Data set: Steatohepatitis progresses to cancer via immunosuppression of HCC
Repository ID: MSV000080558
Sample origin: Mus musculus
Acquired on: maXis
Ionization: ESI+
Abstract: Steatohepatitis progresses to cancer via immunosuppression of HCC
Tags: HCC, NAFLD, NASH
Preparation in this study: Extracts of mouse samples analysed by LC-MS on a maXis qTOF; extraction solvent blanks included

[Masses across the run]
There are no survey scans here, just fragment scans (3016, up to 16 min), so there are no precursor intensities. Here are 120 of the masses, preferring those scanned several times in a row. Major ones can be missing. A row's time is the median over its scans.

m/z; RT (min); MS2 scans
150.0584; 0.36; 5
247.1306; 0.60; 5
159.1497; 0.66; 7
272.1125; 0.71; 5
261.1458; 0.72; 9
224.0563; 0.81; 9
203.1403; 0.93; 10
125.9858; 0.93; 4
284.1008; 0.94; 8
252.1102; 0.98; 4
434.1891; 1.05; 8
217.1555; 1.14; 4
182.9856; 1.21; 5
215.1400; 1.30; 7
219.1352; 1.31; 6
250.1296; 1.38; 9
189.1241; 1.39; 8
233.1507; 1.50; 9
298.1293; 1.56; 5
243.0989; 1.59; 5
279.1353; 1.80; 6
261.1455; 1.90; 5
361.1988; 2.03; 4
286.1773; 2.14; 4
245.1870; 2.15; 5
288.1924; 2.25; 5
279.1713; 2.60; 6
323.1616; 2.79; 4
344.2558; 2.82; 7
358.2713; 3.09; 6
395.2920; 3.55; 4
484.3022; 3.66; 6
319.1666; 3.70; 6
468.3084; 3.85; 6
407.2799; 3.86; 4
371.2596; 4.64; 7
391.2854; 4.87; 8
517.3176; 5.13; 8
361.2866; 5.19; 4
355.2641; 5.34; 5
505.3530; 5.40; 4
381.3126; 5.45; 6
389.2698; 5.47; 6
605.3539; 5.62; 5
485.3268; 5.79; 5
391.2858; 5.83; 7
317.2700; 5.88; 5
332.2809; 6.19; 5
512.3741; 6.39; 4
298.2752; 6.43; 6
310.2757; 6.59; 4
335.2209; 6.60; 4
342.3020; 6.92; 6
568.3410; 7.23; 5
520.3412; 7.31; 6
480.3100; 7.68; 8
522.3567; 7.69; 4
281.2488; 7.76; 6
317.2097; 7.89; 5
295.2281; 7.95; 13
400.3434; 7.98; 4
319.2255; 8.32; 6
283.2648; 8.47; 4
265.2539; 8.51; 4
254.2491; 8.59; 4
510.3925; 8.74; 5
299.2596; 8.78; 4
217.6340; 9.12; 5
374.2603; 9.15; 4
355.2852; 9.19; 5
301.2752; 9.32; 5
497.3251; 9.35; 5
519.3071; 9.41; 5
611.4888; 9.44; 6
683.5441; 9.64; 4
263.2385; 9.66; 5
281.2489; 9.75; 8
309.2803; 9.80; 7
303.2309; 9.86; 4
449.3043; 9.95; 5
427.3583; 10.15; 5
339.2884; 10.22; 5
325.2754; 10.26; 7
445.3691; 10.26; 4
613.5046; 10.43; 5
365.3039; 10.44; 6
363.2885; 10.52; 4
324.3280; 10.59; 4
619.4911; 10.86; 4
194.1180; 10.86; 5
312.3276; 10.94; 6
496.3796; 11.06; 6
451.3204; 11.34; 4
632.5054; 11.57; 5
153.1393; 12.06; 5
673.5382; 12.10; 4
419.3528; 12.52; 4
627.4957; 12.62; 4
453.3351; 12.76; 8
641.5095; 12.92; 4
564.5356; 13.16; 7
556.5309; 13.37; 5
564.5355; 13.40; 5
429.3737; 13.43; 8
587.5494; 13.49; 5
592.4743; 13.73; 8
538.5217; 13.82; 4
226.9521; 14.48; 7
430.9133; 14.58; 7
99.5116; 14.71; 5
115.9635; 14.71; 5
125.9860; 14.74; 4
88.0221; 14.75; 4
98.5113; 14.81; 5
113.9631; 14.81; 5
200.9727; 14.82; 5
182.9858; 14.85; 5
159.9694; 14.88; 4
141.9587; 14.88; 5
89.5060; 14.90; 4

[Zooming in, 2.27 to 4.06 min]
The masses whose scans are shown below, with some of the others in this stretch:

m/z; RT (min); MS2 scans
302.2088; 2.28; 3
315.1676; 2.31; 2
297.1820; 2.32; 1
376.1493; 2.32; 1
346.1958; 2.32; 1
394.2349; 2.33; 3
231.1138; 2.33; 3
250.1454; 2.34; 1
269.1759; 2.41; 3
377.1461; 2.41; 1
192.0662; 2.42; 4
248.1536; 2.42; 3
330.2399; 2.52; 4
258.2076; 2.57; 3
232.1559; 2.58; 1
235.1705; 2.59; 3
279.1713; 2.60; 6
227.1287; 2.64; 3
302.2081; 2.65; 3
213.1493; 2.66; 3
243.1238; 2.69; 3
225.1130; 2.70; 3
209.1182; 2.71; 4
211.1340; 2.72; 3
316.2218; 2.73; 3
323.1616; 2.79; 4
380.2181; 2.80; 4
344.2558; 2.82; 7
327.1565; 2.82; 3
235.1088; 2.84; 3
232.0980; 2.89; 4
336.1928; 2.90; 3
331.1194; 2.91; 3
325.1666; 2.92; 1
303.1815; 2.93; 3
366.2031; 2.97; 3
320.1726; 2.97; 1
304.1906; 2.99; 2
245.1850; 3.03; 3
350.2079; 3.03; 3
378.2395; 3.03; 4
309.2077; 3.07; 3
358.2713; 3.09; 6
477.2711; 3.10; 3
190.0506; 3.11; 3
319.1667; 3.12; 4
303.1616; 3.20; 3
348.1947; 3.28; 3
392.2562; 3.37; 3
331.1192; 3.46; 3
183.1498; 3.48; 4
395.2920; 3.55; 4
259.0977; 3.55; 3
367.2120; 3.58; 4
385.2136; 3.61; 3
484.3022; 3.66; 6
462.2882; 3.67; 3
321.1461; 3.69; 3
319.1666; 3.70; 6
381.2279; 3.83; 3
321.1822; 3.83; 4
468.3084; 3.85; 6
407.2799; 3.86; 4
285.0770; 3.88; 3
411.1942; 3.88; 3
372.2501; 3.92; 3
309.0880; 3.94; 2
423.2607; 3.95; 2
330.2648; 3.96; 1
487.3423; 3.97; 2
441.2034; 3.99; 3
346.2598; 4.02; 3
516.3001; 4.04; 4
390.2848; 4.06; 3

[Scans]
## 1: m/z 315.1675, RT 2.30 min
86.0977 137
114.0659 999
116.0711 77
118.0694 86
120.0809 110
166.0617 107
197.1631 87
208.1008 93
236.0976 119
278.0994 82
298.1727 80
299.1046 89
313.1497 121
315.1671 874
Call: Small ions: 120.0809 C8H10N+, 116.0711 C5H10NO2+, 114.0659 C4H8N3O+. No formula scored well. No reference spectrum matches.

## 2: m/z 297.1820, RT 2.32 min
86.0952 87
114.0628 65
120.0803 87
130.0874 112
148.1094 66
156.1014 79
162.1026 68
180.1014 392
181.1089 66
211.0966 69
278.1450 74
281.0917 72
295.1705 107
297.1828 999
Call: Ion formula probably C15H25N2O4+. A better scan would help confirm this.

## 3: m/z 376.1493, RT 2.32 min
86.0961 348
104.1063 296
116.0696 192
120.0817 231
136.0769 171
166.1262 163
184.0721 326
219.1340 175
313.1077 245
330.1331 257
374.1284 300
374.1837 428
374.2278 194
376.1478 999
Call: Small ions: 104.1063 C5H14NO+, 86.0961 C5H12N+. No formula scored well. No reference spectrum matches.

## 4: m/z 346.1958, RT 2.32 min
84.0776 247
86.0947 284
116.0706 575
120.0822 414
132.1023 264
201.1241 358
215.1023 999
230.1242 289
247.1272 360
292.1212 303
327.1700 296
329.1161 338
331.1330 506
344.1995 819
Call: Small ions: 132.1023 C6H14NO2+, 116.0706 C5H10NO2+. No formula scored well. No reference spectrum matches.

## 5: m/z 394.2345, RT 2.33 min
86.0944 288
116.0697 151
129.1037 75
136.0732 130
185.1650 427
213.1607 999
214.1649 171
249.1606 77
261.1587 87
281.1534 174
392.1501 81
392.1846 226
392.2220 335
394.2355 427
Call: Likely formula C20H31N3O5 ([M+H]+, ion C20H32N3O5+). A better scan would help confirm this.
Fragment ions: 394.2355 precursor | 281.1534 C19H21O2+ | 261.1587 C15H21N2O2+ | 249.1606 C14H21N2O2+ | 213.1607 C11H21N2O2+ | 185.1650 C10H21N2O+ | 116.0697 C5H10NO2+

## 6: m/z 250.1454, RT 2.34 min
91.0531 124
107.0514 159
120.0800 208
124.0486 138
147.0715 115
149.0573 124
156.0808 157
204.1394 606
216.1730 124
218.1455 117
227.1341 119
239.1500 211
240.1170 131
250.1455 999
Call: Ion formula probably C14H20NO3+.

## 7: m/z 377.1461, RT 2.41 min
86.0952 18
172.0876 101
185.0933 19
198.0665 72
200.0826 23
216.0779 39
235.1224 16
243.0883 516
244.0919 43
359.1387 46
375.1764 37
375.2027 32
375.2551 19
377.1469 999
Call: Level 3: C17H20N4O6 | [M+H]+ | Riboflavin or isomer | Cc1cc2nc3c(=O)[nH]c(=O)nc-3n(CC(O)C(O)C(O)CO)c2cc1C. Compound class: Organoheterocyclic compounds / Pteridines and derivatives.
Fragment ions: 377.1469 precursor | 243.0883 C12H11N4O2+ | 200.0826 C11H10N3O+ | 198.0665 C11H8N3O+ | 172.0876 C10H10N3+

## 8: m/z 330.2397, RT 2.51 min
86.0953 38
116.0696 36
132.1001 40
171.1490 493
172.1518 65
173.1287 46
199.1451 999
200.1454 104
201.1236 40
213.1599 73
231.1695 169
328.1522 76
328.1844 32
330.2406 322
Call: Likely formula C16H31N3O4 ([M+H]+, ion C16H32N3O4+).
Fragment ions: 330.2406 precursor | 231.1695 C11H23N2O3+ (loss of C5H9NO) | 213.1599 C11H21N2O2+ | 199.1451 C10H19N2O2+ | 173.1287 C8H17N2O2+ | 171.1490 C9H19N2O+
Chance of each structure for C16H31N3O4 [M+H]+: Val-Val-Ile, CCC(C)C(NC(=O)C(NC(=O)C(N)C(C)C)C(C)C)C(=O)O 0.16 | Val-Val-Leu, CC(C)CC(NC(=O)C(NC(=O)C(N)C(C)C)C(C)C)C(=O)O 0.12 | not listed 0.72

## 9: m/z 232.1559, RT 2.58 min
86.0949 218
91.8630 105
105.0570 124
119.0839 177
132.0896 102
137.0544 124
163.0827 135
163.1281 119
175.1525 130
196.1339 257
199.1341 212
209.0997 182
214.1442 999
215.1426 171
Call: Precursor loses H2O to 214.1442, 2 H2O to 196.1339. Ranked ion formulas (unconfirmed): C11H22NO4+ 0.35. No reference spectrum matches.

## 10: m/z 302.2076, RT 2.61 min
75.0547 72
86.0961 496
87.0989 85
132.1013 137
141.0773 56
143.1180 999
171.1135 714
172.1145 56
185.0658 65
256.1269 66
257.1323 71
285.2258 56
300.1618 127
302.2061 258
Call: Likely formula C14H27N3O4 ([M+H]+, ion C14H28N3O4+).
Fragment ions: 302.2061 precursor | 171.1135 C8H15N2O2+ | 143.1180 C7H15N2O+ | 132.1013 C6H14NO2+ | 86.0961 C5H12N+ | 75.0547 C2H7N2O+
Chance of each structure for C14H27N3O4 [M+H]+: Gly-Ile-Ile, CCC(C)C(NC(=O)C(NC(=O)CN)C(C)CC)C(=O)O 0.17 | Gly-Leu-Ile, CCC(C)C(NC(=O)C(CC(C)C)NC(=O)CN)C(=O)O 0.05 | Gly-Ile-Leu, CCC(C)C(NC(=O)CN)C(=O)NC(CC(C)C)C(=O)O 0.04 | not listed 0.74

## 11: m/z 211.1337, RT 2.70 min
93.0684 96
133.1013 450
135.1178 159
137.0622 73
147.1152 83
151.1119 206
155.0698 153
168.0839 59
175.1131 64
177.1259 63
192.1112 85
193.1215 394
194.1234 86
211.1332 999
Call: Ion formula C12H19O3+; adduct and structure open.
Fragment ions: 211.1332 precursor | 193.1215 C12H17O2+ (loss of H2O) | 155.0698 C8H11O3+ (loss of C4H8) | 151.1119 C10H15O+ (loss of C2H4O2) | 135.1178 C10H15+ (loss of C2H4O3) | 133.1013 C10H13+ (loss of C2H6O3)
Chance of each structure for C12H18O3 [M+H]+: Jasmonic acid, CCC=CCC1C(=O)CCC1CC(=O)O 0.35 | not listed 0.65

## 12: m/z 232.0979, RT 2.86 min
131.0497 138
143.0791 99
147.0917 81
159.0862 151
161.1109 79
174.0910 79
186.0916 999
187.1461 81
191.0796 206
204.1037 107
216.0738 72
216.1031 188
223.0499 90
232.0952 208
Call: Ion formula C13H14NO3+; adduct and structure open.
Fragment ions: 232.0952 precursor | 186.0916 C12H12NO+ (loss of CH2O2) | 174.0910 C11H12NO+ (loss of C2H2O2) | 131.0497 C9H7O+

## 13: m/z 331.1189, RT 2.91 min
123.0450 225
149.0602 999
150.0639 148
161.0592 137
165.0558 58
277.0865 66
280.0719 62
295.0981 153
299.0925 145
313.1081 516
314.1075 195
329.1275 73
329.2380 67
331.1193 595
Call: Likely formula C18H18O6 ([M+H]+, ion C18H19O6+). Likely class: Furanoid lignans.
Fragment ions: 331.1193 precursor | 313.1081 C18H17O5+ (loss of H2O) | 299.0925 C17H15O5+ (loss of CH4O) | 295.0981 C18H15O4+ (loss of 2 H2O) | 277.0865 C18H13O3+ (loss of 3 H2O) | 161.0592 C10H9O2+ | 149.0602 C9H9O2+ | 123.0450 C7H7O2+
Chance of each structure for C18H18O6 [M+H]+: 3,4-bis[(3,4-dihydroxyphenyl)methyl]oxolan-2-one, O=C1OCC(Cc2ccc(O)c(O)c2)C1Cc1ccc(O)c(O)c1 0.13 | O=C1OCC(Cc2cc(O)cc(O)c2)C1Cc1cc(O)cc(O)c1 (in silico) 0.06 | not listed 0.81

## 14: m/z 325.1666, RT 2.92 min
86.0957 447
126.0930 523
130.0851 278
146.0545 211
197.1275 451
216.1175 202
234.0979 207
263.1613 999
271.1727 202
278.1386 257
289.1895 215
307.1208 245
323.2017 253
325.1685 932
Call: Precursor loses HCl to 289.1895. Small ions: 86.0957 C5H12N+. No formula scored well. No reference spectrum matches.

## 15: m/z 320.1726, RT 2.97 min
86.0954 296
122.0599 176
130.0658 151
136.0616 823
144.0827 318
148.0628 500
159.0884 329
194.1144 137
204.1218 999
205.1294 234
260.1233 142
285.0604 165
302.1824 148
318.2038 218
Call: Small ions: 130.0658 C9H8N+. No formula scored well. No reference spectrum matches.

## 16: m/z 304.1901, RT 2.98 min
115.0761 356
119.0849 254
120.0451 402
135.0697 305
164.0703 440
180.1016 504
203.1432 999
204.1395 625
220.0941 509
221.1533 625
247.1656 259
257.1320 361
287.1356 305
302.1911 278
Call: Small ions: 119.0849 C9H11+, 115.0761 C6H11O2+. No formula scored well. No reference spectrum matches.

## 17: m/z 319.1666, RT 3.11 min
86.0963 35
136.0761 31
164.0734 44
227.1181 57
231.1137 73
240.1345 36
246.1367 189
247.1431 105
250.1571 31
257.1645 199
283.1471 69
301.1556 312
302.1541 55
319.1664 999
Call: Ion formula probably C17H23N2O4+.
Fragment ions: 319.1664 precursor | 301.1556 C17H21N2O3+ (loss of H2O) | 257.1645 C16H21N2O+ (loss of CH2O3) | 250.1571 C15H22O3+• | 247.1431 C14H19N2O2+ (loss of C3H4O2) | 246.1367 C14H18N2O2+• | 231.1137 C13H15N2O2+ (loss of C4H8O2) | 227.1181 C14H15N2O+ (loss of C3H8O3) | 136.0761 C8H10NO+ | 86.0963 C5H12N+

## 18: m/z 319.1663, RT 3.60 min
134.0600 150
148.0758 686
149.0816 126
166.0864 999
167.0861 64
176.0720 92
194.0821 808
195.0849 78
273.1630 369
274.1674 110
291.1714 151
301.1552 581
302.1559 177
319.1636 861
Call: Likely formula C17H22N2O4 ([M+H]+, ion C17H23N2O4+).
Fragment ions: 319.1636 precursor | 301.1552 C17H21N2O3+ (loss of H2O) | 291.1714 C16H23N2O3+ (loss of CO) | 194.0821 C10H12NO3+ | 167.0861 C13H11+ | 166.0864 C9H12NO2+ | 148.0758 C9H10NO+ | 134.0600 C8H8NO+

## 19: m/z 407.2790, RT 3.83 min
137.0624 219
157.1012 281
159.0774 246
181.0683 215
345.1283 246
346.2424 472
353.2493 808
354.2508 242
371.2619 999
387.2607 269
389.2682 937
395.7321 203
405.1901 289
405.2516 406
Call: Ion formula probably C24H39O5+. Much of the strong signal is not assigned to this ion.

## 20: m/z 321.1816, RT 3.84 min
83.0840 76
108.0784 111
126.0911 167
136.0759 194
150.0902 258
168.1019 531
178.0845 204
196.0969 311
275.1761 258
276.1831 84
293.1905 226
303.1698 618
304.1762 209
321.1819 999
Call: Likely formula C17H24N2O4 ([M+H]+, ion C17H25N2O4+).
Fragment ions: 321.1819 precursor | 303.1698 C17H23N2O3+ (loss of H2O) | 276.1831 C16H24N2O2+• | 275.1761 C16H23N2O2+ (loss of CH2O2) | 196.0969 C10H14NO3+ | 168.1019 C9H14NO2+ | 136.0759 C8H10NO+ | 126.0911 C7H12NO+

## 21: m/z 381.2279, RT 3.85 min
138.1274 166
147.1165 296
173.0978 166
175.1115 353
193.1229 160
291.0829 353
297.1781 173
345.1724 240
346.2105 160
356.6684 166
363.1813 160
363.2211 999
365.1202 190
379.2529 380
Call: Ion formula probably C21H33O6+. A better scan would help confirm this.

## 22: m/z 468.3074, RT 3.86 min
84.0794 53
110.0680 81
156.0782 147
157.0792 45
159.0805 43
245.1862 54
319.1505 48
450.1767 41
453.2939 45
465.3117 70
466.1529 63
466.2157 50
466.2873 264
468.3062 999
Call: Ion formula probably C24H42N3O6+. A better scan would help confirm this.

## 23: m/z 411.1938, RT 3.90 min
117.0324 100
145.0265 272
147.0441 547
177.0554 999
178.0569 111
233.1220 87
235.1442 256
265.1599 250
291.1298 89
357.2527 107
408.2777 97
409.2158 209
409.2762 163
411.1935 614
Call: Ion formula probably C23H27N2O5+.
Fragment ions: 411.1935 precursor | 265.1599 C19H21O+ | 235.1442 C13H19N2O2+ | 177.0554 C10H9O3+ | 147.0441 C9H7O2+
Chance of each structure for C23H26N2O5 [M+H]+: COc1cc(C=CC(=O)NCCCCNC(=O)C=Cc2ccc(O)cc2)ccc1O 0.38 | not listed 0.62

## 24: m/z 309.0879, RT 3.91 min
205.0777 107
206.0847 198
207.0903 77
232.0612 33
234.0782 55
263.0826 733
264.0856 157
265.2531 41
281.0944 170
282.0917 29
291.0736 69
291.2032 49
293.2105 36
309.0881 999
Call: Likely formula C17H12N2O4 ([M+H]+, ion C17H13N2O4+). A better scan would help confirm this.
Fragment ions: 309.0881 precursor | 263.0826 C16H11N2O2+ (loss of CH2O2) | 232.0612 C12H10NO4+ (loss of C5H3N) | 206.0847 C14H10N2+•
Chance of each structure for C17H12N2O4 [M+H]+: Flazin, O=C(O)c1cc2c([nH]c3ccccc32)c(-c2ccc(CO)o2)n1 0.34 | not listed 0.66

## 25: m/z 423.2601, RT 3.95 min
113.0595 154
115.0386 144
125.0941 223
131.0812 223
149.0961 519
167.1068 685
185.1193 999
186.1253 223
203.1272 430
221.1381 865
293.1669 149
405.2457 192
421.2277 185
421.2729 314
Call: Ion formula probably C20H39O9+.

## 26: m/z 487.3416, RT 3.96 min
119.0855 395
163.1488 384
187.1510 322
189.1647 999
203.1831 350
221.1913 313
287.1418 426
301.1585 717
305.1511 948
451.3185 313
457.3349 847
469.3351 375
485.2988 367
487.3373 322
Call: Precursor loses 2 H2O to 451.3185. Small ions: 163.1488 C12H19+, 119.0855 C9H11+. No formula scored well. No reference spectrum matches.

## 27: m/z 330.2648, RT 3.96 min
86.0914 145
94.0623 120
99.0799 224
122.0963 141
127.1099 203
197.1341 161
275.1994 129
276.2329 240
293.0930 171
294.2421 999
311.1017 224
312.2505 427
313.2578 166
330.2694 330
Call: Ion formula C18H36NO4+; adduct and structure open.

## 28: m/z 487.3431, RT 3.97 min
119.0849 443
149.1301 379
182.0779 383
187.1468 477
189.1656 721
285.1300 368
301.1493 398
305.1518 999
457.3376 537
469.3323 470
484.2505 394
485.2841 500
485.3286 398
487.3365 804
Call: Precursor loses H2O to 469.3323. Small ions: 119.0849 C9H11+. No formula scored well. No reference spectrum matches.

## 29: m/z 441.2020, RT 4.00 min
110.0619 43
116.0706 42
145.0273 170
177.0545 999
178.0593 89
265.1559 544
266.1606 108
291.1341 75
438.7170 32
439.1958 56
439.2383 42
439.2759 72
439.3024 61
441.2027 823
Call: Tentatively Diferuloyl putrescine, COc1cc(C=CC(=O)NCCCCNC(=O)C=Cc2ccc(O)c(OC)c2)ccc1O or a related isomer (C24H28N2O6, [M+H]+). A better scan would help confirm this.
Fragment ions: 441.2027 precursor | 291.1341 C15H19N2O4+ | 265.1559 C14H21N2O3+ | 177.0545 C10H9O3+ | 116.0706 C5H10NO2+
Chance of each structure for C24H28N2O6 [M+H]+: Diferuloyl putrescine, COc1cc(C=CC(=O)NCCCCNC(=O)C=Cc2ccc(O)c(OC)c2)ccc1O 0.39 | COc1ccc(C=CC(=O)NCCCCNC(=O)C=Cc2ccc(OC)c(O)c2)cc1O 0.10 | COc1cc(C=CC(=O)NCCCCNC(=O)C=Cc2cccc(O)c2OC)ccc1O 0.04 | not listed 0.47

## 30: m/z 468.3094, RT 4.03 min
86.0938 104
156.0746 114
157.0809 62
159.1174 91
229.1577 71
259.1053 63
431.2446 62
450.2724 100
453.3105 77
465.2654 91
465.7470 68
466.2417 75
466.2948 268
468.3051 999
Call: Ion formula probably C24H42N3O6+. A better scan would help confirm this.

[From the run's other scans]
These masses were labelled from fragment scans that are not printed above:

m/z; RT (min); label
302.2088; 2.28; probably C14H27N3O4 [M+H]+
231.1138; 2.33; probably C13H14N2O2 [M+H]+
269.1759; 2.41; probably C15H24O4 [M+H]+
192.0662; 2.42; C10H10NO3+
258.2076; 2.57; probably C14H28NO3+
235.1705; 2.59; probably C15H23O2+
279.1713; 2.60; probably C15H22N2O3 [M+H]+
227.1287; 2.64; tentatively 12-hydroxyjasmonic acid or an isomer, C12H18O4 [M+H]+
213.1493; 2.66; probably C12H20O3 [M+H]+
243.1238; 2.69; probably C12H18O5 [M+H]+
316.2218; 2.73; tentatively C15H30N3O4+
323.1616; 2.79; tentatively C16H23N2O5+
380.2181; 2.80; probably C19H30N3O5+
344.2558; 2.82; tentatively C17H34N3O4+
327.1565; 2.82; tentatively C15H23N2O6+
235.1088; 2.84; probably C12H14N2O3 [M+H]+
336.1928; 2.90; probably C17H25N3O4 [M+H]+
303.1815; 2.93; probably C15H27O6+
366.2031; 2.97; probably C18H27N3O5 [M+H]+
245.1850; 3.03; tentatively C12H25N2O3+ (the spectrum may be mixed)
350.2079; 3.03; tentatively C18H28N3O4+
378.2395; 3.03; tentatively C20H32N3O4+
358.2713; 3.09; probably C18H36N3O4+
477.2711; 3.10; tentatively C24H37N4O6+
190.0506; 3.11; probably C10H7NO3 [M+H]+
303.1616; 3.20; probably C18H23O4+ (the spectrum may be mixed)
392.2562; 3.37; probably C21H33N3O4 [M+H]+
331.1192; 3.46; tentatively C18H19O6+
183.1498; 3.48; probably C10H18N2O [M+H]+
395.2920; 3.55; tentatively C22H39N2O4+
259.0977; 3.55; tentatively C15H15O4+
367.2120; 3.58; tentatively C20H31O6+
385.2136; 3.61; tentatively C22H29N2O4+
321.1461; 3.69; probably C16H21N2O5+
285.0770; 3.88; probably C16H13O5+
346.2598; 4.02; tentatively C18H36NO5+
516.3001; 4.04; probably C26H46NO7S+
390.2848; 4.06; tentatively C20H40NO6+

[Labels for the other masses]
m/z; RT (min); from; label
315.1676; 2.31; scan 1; unlabelled
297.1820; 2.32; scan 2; tentatively C15H25N2O4+
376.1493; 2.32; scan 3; unlabelled
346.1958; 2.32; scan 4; unlabelled
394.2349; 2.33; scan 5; probably C20H31N3O5 [M+H]+
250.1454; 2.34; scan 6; tentatively C14H20NO3+
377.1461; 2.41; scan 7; tentatively Riboflavin or an isomer, C17H20N4O6 [M+H]+
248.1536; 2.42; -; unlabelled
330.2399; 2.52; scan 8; probably C16H31N3O4 [M+H]+
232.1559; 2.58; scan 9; unlabelled
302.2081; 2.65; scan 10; probably C14H27N3O4 [M+H]+
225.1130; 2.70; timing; probably [M+H-H2O]+ of the molecule that gives 243.1238 (C12H18O5)
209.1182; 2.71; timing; probably [M+H-H2O]+ of the molecule that gives 227.1287 (tentatively 12-hydroxyjasmonic acid or an isomer)
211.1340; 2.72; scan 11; C12H19O3+
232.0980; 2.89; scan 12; C13H14NO3+
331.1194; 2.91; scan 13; probably C18H18O6 [M+H]+
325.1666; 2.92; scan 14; unlabelled
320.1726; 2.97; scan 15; unlabelled
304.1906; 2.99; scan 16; unlabelled
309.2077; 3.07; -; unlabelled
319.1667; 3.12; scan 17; tentatively C17H23N2O4+
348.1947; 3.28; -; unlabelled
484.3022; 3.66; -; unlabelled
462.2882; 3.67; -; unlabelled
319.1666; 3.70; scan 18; probably C17H22N2O4 [M+H]+
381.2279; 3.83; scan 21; tentatively C21H33O6+
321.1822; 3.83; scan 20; probably C17H24N2O4 [M+H]+
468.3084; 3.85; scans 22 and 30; tentatively C24H42N3O6+
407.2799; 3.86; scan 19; tentatively C24H39O5+ (the spectrum may be mixed)
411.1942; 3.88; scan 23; tentatively C23H27N2O5+
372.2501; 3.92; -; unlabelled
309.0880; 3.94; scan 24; probably C17H12N2O4 [M+H]+
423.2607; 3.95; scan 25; tentatively C20H39O9+
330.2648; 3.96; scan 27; probably C18H36NO4+
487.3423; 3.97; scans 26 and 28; unlabelled
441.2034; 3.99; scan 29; tentatively Diferuloyl putrescine or an isomer, C24H28N2O6 [M+H]+

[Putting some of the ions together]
- At 2.64 min, 2 masses probably come from one molecule, tentatively 12-hydroxyjasmonic acid or an isomer (C12H18O4): 227.1287 [M+H]+ and 209.1182 [M+H-H2O]+.
- At 2.69 min, 2 masses probably come from one molecule, C12H18O5: 243.1238 [M+H]+ and 225.1130 [M+H-H2O]+.